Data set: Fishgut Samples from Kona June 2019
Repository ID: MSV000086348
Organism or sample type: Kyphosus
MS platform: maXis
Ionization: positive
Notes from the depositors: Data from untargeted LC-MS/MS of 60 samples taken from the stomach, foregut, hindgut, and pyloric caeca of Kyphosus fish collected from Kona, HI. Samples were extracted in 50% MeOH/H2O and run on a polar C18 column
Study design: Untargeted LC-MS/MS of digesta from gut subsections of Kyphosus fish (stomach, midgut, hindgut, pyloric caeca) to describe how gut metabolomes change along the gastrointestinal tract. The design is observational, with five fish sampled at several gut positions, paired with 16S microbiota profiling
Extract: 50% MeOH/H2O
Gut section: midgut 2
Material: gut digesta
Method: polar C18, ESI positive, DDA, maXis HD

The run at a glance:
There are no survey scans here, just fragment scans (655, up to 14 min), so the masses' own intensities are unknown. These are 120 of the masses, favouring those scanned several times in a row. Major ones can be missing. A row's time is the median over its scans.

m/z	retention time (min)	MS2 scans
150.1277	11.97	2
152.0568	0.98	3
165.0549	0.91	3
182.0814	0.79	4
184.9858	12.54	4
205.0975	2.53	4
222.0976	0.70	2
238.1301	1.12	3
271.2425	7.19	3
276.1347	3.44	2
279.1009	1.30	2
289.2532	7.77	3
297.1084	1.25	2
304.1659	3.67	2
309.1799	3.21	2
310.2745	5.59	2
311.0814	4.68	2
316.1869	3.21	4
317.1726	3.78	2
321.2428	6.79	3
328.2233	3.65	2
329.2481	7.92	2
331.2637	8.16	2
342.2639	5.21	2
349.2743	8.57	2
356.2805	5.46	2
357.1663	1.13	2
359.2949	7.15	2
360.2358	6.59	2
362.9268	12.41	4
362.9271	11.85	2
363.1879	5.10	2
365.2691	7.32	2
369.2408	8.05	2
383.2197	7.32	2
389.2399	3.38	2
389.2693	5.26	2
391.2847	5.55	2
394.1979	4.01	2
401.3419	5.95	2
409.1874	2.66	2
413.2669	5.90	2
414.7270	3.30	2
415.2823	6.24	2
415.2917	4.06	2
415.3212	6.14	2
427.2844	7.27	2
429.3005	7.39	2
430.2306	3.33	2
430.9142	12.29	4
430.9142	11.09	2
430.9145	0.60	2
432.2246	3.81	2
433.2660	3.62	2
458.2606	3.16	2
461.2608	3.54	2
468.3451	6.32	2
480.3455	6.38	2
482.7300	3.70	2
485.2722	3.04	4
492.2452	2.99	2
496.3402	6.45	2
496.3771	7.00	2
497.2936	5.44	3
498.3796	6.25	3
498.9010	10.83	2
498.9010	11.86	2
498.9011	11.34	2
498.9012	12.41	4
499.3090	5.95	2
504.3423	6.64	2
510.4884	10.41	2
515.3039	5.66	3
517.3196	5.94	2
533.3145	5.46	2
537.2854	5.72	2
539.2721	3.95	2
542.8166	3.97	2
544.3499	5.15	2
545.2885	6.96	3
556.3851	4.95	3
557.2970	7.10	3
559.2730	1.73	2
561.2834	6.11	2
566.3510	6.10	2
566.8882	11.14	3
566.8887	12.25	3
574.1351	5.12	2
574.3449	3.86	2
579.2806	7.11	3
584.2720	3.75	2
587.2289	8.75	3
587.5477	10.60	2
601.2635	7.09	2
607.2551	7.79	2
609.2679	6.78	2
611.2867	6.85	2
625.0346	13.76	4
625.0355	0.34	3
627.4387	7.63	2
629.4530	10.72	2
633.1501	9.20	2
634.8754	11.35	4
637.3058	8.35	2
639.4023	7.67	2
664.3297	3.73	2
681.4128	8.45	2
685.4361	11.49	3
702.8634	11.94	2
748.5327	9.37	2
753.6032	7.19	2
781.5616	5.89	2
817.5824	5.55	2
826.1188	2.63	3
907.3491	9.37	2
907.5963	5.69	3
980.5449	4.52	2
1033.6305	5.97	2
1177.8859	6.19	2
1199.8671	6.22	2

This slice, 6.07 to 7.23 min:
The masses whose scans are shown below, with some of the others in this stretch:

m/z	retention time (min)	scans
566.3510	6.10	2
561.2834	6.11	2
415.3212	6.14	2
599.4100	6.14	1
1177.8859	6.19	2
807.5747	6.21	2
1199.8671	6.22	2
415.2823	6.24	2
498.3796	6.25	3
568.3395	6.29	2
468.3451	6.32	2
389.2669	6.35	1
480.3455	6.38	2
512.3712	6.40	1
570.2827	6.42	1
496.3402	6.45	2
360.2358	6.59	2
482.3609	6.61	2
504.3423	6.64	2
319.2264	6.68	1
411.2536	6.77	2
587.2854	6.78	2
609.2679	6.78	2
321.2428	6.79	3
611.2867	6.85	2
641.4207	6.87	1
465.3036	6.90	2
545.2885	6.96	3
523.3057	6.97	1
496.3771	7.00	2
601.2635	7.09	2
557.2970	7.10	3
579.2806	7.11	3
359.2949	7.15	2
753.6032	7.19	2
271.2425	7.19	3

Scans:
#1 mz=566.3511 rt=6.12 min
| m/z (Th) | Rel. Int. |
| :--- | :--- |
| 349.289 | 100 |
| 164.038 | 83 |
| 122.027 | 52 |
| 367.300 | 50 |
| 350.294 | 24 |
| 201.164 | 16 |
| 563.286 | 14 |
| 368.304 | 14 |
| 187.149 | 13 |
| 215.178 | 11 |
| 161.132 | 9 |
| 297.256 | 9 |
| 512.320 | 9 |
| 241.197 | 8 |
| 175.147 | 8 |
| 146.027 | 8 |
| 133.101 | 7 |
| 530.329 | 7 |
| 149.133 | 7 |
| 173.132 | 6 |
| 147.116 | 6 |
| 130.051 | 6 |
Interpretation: C31H52NO6S+; most likely C31H51NO6S as [M+H]+. No structure assigned. (p = 0.81).
Structure candidates for C31H51NO6S [M+H]+, most likely first: CCC1C(O)C2C3CCC(C(C)CCC(=O)SCC(NC(C)=O)C(=O)O)C3(C)CCC2C2(C)CCC(O)CC12 (in silico) (0.11); CC(=O)NC(CSCCC(=O)CCC(C)C1CCC2C3C(O)CC4CC(O)CCC4(C)C3CCC12C)C(=O)O (in silico) (0.05); other (0.84)
Fragment ions: 122.027: C3H8NO2S+; 130.051: C5H8NO3+; 133.101: C10H13+; 146.027: C5H8NO2S+; 149.133: C11H17+; 161.132: C12H17+; 164.038: C5H10NO3S+; 173.132: C13H17+; 187.149: C14H19+; 201.164: C15H21+; 349.289: C26H37+; 367.300: C26H39O+; 512.320: C31H46NO3S+; 530.329: C31H48NO4S+

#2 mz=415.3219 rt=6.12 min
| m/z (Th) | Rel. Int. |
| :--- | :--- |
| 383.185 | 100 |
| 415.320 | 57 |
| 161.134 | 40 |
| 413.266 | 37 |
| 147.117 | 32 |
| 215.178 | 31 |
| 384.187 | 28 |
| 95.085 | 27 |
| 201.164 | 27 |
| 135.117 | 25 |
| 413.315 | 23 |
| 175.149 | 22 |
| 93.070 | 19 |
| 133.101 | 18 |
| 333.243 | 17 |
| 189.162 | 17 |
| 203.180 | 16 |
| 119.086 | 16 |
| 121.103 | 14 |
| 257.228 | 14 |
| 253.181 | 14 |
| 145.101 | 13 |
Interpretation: Ion formula C27H43O3+; adduct and structure open.

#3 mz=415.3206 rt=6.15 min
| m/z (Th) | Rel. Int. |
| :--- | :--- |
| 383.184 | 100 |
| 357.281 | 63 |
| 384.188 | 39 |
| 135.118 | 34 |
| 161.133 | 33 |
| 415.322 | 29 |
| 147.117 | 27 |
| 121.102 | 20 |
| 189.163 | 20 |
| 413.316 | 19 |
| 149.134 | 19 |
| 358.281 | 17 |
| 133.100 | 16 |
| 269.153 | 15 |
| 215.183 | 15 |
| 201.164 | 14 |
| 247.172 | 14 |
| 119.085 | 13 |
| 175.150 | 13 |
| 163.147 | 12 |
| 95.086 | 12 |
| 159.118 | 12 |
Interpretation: Ion formula C27H43O3+; adduct and structure open.

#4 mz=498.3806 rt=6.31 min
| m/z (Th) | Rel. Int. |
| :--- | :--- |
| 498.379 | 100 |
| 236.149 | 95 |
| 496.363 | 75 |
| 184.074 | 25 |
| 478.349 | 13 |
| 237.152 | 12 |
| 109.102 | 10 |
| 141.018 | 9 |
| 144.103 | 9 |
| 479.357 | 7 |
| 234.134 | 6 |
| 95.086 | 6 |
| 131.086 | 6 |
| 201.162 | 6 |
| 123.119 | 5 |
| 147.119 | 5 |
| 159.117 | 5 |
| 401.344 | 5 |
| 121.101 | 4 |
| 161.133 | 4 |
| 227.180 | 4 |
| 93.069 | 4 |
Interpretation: Lipid: LDGTS 18:2 (C28H51NO6, [M+H]+). Double-bond position and branching are not determined.
Fragment ions: 93.069: C7H9+; 95.086: C7H11+; 109.102: C8H13+; 121.101: C9H13+; 131.086: C10H11+; 141.018: C6H5O4+; 159.117: C12H15+; 161.133: C12H17+; 227.180: C17H23+; 234.134: C10H20NO5+; 236.149: C10H22NO5+; 498.379: precursor

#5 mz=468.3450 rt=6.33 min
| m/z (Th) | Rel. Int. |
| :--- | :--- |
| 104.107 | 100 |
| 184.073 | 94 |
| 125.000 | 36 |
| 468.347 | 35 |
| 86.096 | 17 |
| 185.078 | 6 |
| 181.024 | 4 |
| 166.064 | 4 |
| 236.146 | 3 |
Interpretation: A weak lead: LPC O-15:0, C23H50NO6P, [M+H]+. (p = 0.61).
Fragment ions: 86.096: C5H12N+; 104.107: C5H14NO+; 125.000: C2H6O4P+; 166.064: C5H13NO3P+; 184.073: C5H15NO4P+; 468.347: precursor

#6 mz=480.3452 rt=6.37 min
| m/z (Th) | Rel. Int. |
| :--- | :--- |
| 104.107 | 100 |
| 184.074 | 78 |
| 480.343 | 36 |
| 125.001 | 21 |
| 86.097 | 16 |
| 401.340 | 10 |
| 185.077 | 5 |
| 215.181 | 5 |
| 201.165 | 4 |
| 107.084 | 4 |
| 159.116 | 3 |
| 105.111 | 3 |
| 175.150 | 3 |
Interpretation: C24H51NO6P+; most likely C24H50NO6P as [M+H]+. No structure assigned. (p = 0.91). Likely class: Glycerophospholipids.
Fragment ions: 86.097: C5H12N+; 104.107: C5H14NO+; 125.001: C2H6O4P+; 184.074: C5H15NO4P+; 480.343: precursor

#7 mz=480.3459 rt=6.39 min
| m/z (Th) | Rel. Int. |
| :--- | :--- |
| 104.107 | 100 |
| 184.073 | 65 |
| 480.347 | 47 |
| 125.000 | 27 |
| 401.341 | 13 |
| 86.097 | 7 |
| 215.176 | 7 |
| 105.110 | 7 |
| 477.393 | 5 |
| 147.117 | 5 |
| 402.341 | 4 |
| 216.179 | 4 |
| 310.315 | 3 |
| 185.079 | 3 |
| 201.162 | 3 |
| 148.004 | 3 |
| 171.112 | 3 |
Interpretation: C24H51NO6P+; most likely C24H50NO6P as [M+H]+. No structure assigned. (p = 0.96). Likely class: Glycerophospholipids.
Fragment ions: 86.097: C5H12N+; 104.107: C5H14NO+; 125.000: C2H6O4P+; 147.117: C11H15+; 184.073: C5H15NO4P+; 480.347: precursor

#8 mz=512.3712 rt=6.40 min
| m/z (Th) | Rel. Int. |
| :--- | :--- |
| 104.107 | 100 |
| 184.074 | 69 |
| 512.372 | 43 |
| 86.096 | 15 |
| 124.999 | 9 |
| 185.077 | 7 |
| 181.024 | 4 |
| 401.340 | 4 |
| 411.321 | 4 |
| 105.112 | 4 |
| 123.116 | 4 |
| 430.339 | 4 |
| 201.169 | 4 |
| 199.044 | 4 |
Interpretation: C25H55NO7P+; most likely C25H54NO7P as [M+H]+. No structure assigned. (p = 0.98).
Structure candidates for C25H54NO7P [M+H]+, most likely first: 1-O-(2-methoxyhexadecyl)-glycerol-3-phosphocholine, CCCCCCCCCCCCCCC(COCC(O)COP(=O)([O-])OCC[N+](C)(C)C)OC (0.47); other (0.53)
Fragment ions: 86.096: C5H12N+; 104.107: C5H14NO+; 124.999: C2H6O4P+; 184.074: C5H15NO4P+; 512.372: precursor

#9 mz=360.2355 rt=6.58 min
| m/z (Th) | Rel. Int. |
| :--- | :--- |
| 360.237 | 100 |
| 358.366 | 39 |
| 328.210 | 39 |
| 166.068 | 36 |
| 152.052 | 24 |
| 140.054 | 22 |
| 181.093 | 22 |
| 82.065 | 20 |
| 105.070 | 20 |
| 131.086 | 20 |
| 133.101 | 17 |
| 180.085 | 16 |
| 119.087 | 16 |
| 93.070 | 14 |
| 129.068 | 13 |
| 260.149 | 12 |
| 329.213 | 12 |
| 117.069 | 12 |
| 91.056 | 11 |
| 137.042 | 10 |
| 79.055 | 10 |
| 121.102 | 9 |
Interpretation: Best ion formula, uncertain: C22H34NOS+. (p = 0.86).
Fragment ions: 79.055: C6H7+; 82.065: C5H8N+; 93.070: C7H9+; 105.070: C8H9+; 117.069: C9H9+; 121.102: C9H13+; 131.086: C10H11+; 133.101: C10H13+; 137.042: C8H9S+; 140.054: C7H10NS+; 166.068: C9H12NS+; 180.085: C10H14NS+; 181.093: C10H15NS+•; 328.210: C21H30NS+; 360.237: precursor

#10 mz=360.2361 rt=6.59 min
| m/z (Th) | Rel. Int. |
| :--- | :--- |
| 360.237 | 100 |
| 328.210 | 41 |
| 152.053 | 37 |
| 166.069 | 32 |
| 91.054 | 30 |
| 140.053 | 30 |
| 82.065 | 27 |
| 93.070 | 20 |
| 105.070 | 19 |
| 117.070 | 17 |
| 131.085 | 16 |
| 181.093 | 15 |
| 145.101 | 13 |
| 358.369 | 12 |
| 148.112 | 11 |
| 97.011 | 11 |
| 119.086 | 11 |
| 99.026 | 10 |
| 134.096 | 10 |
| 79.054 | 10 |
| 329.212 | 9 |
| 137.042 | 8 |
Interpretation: [M+H]+ of C22H33NOS; a weak lead is Curacin D, C=CCC(CCC=CC=CCCC=CC1CSC(C2CC2C)=N1)OC or something close to it. (p = 0.51).
Structure candidates for C22H33NOS [M+H]+, most likely first: Curacin D, C=CCC(CCC=CC=CCCC=CC1CSC(C2CC2C)=N1)OC (0.43); C=CCC(CCC(C)=CC=CCCC=CC1CSC(C2CC2)=N1)OC (0.14); C=CCC(O)CCC(C)=CC=CCCC=CC1CSC(C2CC2C)=N1 (0.12); other (0.31)
Fragment ions: 79.054: C6H7+; 82.065: C5H8N+; 91.054: C7H7+; 93.070: C7H9+; 97.011: C5H5S+; 99.026: C5H7S+; 105.070: C8H9+; 117.070: C9H9+; 119.086: C9H11+; 131.085: C10H11+; 134.096: C9H12N+; 137.042: C8H9S+; 140.053: C7H10NS+; 145.101: C11H13+; 148.112: C10H14N+; 152.053: C8H10NS+; 166.069: C9H12NS+; 181.093: C10H15NS+•; 328.210: C21H30NS+; 360.237: precursor

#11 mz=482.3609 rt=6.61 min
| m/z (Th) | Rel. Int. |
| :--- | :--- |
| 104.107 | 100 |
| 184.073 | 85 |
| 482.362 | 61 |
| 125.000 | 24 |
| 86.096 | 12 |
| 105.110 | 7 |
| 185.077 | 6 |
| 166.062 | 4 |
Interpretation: Likely the lipid LPC O-16:0 (C24H52NO6P, [M+H]+). (p = 0.74).
Fragment ions: 86.096: C5H12N+; 104.107: C5H14NO+; 125.000: C2H6O4P+; 184.073: C5H15NO4P+; 482.362: precursor

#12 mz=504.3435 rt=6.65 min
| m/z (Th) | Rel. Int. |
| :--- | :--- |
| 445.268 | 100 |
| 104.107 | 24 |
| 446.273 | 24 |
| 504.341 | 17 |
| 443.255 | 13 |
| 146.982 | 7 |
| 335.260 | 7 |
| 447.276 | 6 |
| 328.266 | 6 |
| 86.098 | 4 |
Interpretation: Appears at about the same time as scan 11, and the two masses fit one molecule, C24H52NO6P, as [M+H]+ there and [M+Na]+ here. A weak lead: LPC O-16:0, C24H52NO6P, [M+Na]+. (p = 0.62).
Fragment ions: 104.107: C5H14NO+; 146.982: C2H5NaO4P+; 335.260: C21H35O3+; 445.268: C21H43NaO6P+; 504.341: precursor

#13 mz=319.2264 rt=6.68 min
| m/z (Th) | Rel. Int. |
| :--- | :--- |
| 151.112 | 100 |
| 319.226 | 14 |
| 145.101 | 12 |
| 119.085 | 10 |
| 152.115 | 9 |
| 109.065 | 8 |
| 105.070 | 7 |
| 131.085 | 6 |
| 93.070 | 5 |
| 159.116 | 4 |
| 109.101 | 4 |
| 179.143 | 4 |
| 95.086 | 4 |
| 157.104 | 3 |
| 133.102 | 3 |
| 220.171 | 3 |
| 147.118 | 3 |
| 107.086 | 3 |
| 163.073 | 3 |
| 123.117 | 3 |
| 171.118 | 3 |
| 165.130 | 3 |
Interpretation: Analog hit: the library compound | CC(C)C1=CC2=CCC3C(C)(C(=O)O)CCCC3(C)C2CC1=O | [M+H]+ | delta +2.0157 | +H2. 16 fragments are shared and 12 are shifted. Formula C20H30O3, [M+H]+. The scaffold is a hypothesis.
Fragment ions: 93.070: C7H9+; 95.086: C7H11+; 105.070: C8H9+; 107.086: C8H11+; 109.065: C7H9O+; 109.101: C8H13+; 119.085: C9H11+; 123.117: C9H15+; 131.085: C10H11+; 145.101: C11H13+; 147.118: C11H15+; 151.112: C10H15O+; 159.116: C12H15+; 319.226: precursor

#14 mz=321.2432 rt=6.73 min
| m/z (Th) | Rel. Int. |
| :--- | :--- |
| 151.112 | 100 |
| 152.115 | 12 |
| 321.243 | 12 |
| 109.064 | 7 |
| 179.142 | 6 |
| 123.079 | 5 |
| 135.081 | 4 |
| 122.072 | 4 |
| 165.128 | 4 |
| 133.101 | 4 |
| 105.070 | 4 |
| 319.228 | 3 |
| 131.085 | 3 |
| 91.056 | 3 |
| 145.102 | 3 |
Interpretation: [M+H]+ of C20H32O3; a weak lead is 11-(3,4-dimethyl-5-propylfuran-2-yl)undec-10-enoic acid, CCCc1oc(C=CCCCCCCCCC(=O)O)c(C)c1C or something close to it. (p = 0.58).
Fragment ions: 109.064: C7H9O+; 135.081: C9H11O+; 151.112: C10H15O+; 321.243: precursor

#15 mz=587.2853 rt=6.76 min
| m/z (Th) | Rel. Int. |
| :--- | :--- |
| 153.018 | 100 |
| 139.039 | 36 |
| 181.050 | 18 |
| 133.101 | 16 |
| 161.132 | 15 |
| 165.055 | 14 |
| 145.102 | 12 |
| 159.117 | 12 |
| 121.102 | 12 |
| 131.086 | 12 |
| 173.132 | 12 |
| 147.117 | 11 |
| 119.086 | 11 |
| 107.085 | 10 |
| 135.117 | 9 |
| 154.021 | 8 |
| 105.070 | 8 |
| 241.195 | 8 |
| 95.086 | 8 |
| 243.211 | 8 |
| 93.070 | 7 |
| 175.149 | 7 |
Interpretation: Ion formula C32H43O10+; adduct and structure open. (p = 0.92).
Fragment ions: 93.070: C7H9+; 95.086: C7H11+; 105.070: C8H9+; 107.085: C8H11+; 119.086: C9H11+; 121.102: C9H13+; 131.086: C10H11+; 133.101: C10H13+; 135.117: C10H15+; 139.039: C7H7O3+; 145.102: C11H13+; 147.117: C11H15+; 153.018: C7H5O4+; 159.117: C12H15+; 161.132: C12H17+; 165.055: C9H9O3+; 173.132: C13H17+; 175.149: C13H19+; 181.050: C9H9O4+; 241.195: C18H25+; 243.211: C18H27+

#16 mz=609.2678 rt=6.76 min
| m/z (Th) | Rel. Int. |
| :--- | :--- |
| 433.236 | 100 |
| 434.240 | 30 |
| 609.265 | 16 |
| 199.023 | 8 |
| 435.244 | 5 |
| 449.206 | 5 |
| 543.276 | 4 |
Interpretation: C32H42NaO10+; most likely C32H42O10 as [M+Na]+. No structure assigned. (p = 0.88).
Fragment ions: 199.023: C8H7O6+; 433.236: C26H34NaO4+; 609.265: precursor

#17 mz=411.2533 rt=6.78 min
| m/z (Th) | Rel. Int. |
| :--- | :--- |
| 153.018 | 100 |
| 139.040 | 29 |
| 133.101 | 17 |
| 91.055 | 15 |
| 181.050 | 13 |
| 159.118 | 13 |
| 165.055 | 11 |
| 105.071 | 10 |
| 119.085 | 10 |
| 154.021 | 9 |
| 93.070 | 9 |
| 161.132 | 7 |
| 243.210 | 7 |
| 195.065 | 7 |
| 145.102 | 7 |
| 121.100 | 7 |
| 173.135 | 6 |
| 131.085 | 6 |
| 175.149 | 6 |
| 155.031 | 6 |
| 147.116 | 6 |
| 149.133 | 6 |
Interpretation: C26H35O4+; most likely C26H34O4 as [M+H]+. No structure assigned. (p = 0.88).
Structure candidates, most likely first: CCC=CCC=CCC=CCC=CCC=CCCCC(=O)c1c(O)cc(O)cc1O as [M+H]+ (0.49); CCCC(O)CC=CCC=CCC=CCC=CCCCC(=O)c1c(O)cc(O)cc1O as [M+H-H2O]+ (0.03); other (0.48)
Fragment ions: 91.055: C7H7+; 93.070: C7H9+; 119.085: C9H11+; 131.085: C10H11+; 133.101: C10H13+; 139.040: C7H7O3+; 145.102: C11H13+; 147.116: C11H15+; 149.133: C11H17+; 153.018: C7H5O4+; 161.132: C12H17+; 165.055: C9H9O3+; 175.149: C13H19+; 181.050: C9H9O4+; 195.065: C10H11O4+; 243.210: C18H27+

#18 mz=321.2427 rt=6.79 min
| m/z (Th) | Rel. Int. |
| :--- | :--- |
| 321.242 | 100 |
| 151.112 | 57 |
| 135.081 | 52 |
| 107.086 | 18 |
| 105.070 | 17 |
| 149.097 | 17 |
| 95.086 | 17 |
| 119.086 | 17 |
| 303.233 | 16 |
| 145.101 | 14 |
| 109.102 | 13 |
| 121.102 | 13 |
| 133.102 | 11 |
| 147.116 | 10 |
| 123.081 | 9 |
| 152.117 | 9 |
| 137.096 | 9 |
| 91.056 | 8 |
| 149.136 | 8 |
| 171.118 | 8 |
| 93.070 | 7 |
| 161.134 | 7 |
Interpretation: Ion formula C20H33O3+; adduct and structure open. (p = 1.00).
Structure candidates for C20H32O3 [M+H]+, most likely first: 12,15-Epoxy-13,14-dimethyloctadeca-12,14,16-trienoic acid, CC=Cc1oc(CCCCCCCCCCC(=O)O)c(C)c1C (0.44); 6-Oxocativic acid, CC1=CC(=O)C2C(C)(C)CCCC2(C)C1CCC(C)CC(=O)O (0.07); other (0.49)
Fragment ions: 93.070: C7H9+; 95.086: C7H11+; 105.070: C8H9+; 107.086: C8H11+; 109.102: C8H13+; 119.086: C9H11+; 121.102: C9H13+; 123.081: C8H11O+; 133.102: C10H13+; 135.081: C9H11O+; 137.096: C9H13O+; 145.101: C11H13+; 147.116: C11H15+; 149.097: C10H13O+; 151.112: C10H15O+; 171.118: C13H15+; 303.233: C20H31O2+; 321.242: precursor

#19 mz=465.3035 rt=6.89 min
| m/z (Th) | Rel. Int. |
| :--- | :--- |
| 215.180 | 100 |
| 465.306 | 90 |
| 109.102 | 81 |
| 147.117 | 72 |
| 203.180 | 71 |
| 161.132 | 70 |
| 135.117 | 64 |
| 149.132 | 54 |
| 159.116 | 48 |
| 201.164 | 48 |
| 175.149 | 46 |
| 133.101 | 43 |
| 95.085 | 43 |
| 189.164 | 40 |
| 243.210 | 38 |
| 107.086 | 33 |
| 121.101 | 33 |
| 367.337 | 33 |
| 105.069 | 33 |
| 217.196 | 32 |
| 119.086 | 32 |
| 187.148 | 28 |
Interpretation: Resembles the [M+H-2H2O]+ spectrum of 5beta-Cholestane-3alpha,7alpha,26-triol (CC(CO)CCCC(C)C1CCC2C3C(O)CC4CC(O)CCC4(C)C3CCC12C, m/z 385.3465); the precursor differs by +O3S. 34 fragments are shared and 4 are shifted. Ion formula C27H45O4S+. Most simply sulfate added, position undetermined.
Fragment ions: 95.085: C7H11+; 105.069: C8H9+; 107.086: C8H11+; 109.102: C8H13+; 119.086: C9H11+; 121.101: C9H13+; 133.101: C10H13+; 135.117: C10H15+; 147.117: C11H15+; 149.132: C11H17+; 159.116: C12H15+; 161.132: C12H17+; 175.149: C13H19+; 187.148: C14H19+; 189.164: C14H21+; 201.164: C15H21+; 203.180: C15H23+; 215.180: C16H23+; 217.196: C16H25+; 243.210: C18H27+; 465.306: precursor

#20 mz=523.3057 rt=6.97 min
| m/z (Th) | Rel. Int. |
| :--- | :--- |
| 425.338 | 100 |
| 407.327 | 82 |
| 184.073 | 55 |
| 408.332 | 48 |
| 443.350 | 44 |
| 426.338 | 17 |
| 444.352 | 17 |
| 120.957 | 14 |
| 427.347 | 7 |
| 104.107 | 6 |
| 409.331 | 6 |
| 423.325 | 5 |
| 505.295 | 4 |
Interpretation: Precursor loses SO3 to 443.350. By mass alone: 104.107 C5H14NO+.

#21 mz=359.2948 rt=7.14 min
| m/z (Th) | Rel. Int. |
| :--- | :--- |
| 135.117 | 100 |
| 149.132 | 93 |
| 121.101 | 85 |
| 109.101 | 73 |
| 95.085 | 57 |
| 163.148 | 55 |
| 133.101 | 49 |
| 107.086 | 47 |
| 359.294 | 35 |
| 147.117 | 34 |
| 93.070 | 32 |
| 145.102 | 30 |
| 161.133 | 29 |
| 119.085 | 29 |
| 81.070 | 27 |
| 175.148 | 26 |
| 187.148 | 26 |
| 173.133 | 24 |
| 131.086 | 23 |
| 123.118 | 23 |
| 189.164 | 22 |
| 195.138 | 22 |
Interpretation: Ion formula C24H39O2+; adduct and structure open. (p = 1.00). Likely class: Steroids and steroid derivatives.
Fragment ions: 81.070: C6H9+; 93.070: C7H9+; 95.085: C7H11+; 107.086: C8H11+; 109.101: C8H13+; 119.085: C9H11+; 121.101: C9H13+; 123.118: C9H15+; 131.086: C10H11+; 133.101: C10H13+; 135.117: C10H15+; 145.102: C11H13+; 147.117: C11H15+; 149.132: C11H17+; 161.133: C12H17+; 163.148: C12H19+; 173.133: C13H17+; 175.148: C13H19+; 187.148: C14H19+; 189.164: C14H21+; 195.138: C12H19O2+; 359.294: precursor

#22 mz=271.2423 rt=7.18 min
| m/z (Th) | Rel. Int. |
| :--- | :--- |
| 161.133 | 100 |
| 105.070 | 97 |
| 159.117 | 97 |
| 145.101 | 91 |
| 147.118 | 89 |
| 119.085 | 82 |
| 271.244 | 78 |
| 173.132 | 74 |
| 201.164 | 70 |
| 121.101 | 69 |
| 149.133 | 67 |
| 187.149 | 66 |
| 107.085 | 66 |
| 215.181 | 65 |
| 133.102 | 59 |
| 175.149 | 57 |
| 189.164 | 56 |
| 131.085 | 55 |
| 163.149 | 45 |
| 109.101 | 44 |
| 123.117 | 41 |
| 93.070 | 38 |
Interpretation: Candidate ion formulas, none certain: C20H31+, score 0.88. Assuming C20H31+: fragment formulas: 201.164 C15H21+, 189.164 C14H21+, 175.149 C13H19+, 173.132 C13H17+, 163.149 C12H19+, 161.133 C12H17+, 159.117 C12H15+, 149.133 C11H17+, 147.118 C11H15+, 145.101 C11H13+, 133.102 C10H13+, 131.085 C10H11+, 123.117 C9H15+, 121.101 C9H13+, 119.085 C9H11+, 109.101 C8H13+, 107.085 C8H11+, 105.070 C8H9+, 93.070 C7H9+. Precursor loses C4H8 to 215.181.

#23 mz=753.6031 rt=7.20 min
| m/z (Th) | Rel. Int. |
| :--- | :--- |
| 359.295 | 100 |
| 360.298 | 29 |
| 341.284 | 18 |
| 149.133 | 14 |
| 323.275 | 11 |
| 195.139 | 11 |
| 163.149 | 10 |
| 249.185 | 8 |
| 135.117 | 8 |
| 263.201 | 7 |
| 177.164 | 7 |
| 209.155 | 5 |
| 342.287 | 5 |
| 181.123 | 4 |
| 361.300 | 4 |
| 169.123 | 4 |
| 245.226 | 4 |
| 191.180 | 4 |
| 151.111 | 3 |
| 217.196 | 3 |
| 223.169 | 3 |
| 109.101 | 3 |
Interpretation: Ion formula C48H81O6+; adduct and structure open. (p = 1.00). Likely class: Steroids and steroid derivatives.
Fragment ions: 135.117: C10H15+; 149.133: C11H17+; 163.149: C12H19+; 177.164: C13H21+; 181.123: C11H17O2+; 195.139: C12H19O2+; 249.185: C16H25O2+; 263.201: C17H27O2+; 323.275: C24H35+; 341.284: C24H37O+; 359.295: C24H39O2+

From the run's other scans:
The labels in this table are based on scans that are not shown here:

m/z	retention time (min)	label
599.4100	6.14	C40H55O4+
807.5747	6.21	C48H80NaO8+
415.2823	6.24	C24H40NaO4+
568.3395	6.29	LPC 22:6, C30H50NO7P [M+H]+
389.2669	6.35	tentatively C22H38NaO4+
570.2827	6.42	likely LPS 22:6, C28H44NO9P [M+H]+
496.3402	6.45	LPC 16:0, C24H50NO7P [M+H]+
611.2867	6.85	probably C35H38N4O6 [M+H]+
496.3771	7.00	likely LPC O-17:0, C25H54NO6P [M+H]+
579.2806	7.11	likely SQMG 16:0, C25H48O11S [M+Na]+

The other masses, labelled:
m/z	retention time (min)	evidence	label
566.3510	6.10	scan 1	probably C31H51NO6S [M+H]+
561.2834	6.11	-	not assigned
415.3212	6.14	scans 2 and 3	probably C27H43O3+
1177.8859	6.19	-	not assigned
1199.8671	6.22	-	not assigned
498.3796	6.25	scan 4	LDGTS 18:2, C28H51NO6 [M+H]+
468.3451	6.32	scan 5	tentatively LPC O-15:0, C23H50NO6P [M+H]+
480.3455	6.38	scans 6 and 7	probably C24H50NO6P [M+H]+
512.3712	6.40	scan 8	probably C25H54NO7P [M+H]+
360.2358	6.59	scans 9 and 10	tentatively Curacin D or an isomer, C22H33NOS [M+H]+
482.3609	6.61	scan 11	likely LPC O-16:0, C24H52NO6P [M+H]+
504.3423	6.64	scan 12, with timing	probably [M+Na]+ of the molecule that gives 482.3609 (likely LPC O-16:0)
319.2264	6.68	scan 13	probably C20H30O3 [M+H]+
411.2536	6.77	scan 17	probably C26H34O4 [M+H]+
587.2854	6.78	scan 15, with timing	probably [M+H]+ of the molecule that gives 609.2679 (C32H42O10)
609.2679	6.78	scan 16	probably C32H42O10 [M+Na]+
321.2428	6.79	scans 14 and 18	tentatively 11-(3,4-dimethyl-5-propylfuran-2-yl)undec-10-enoic acid or an isomer, C20H32O3 [M+H]+
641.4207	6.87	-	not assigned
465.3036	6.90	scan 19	C27H45O4S+
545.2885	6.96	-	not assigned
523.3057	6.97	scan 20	not assigned
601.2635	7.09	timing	probably [M+2Na-H]+ of the molecule that gives 579.2806 (likely SQMG 16:0)
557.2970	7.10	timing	probably [M+H]+ of the molecule that gives 579.2806 (likely SQMG 16:0)
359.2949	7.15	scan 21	C24H39O2+
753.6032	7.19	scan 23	C48H81O6+
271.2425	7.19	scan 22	not assigned

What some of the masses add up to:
- At 6.61 min, 2 masses probably come from one molecule, likely LPC O-16:0 (C24H52NO6P): 482.3609 [M+H]+ and 504.3423 [M+Na]+.
- At 6.78 min, 2 masses probably come from one molecule, C32H42O10: 609.2679 [M+Na]+ and 587.2854 [M+H]+.
- At 7.11 min, 3 masses probably come from one molecule, likely SQMG 16:0 (C25H48O11S): 579.2806 [M+Na]+, 557.2970 [M+H]+ and 601.2635 [M+2Na-H]+.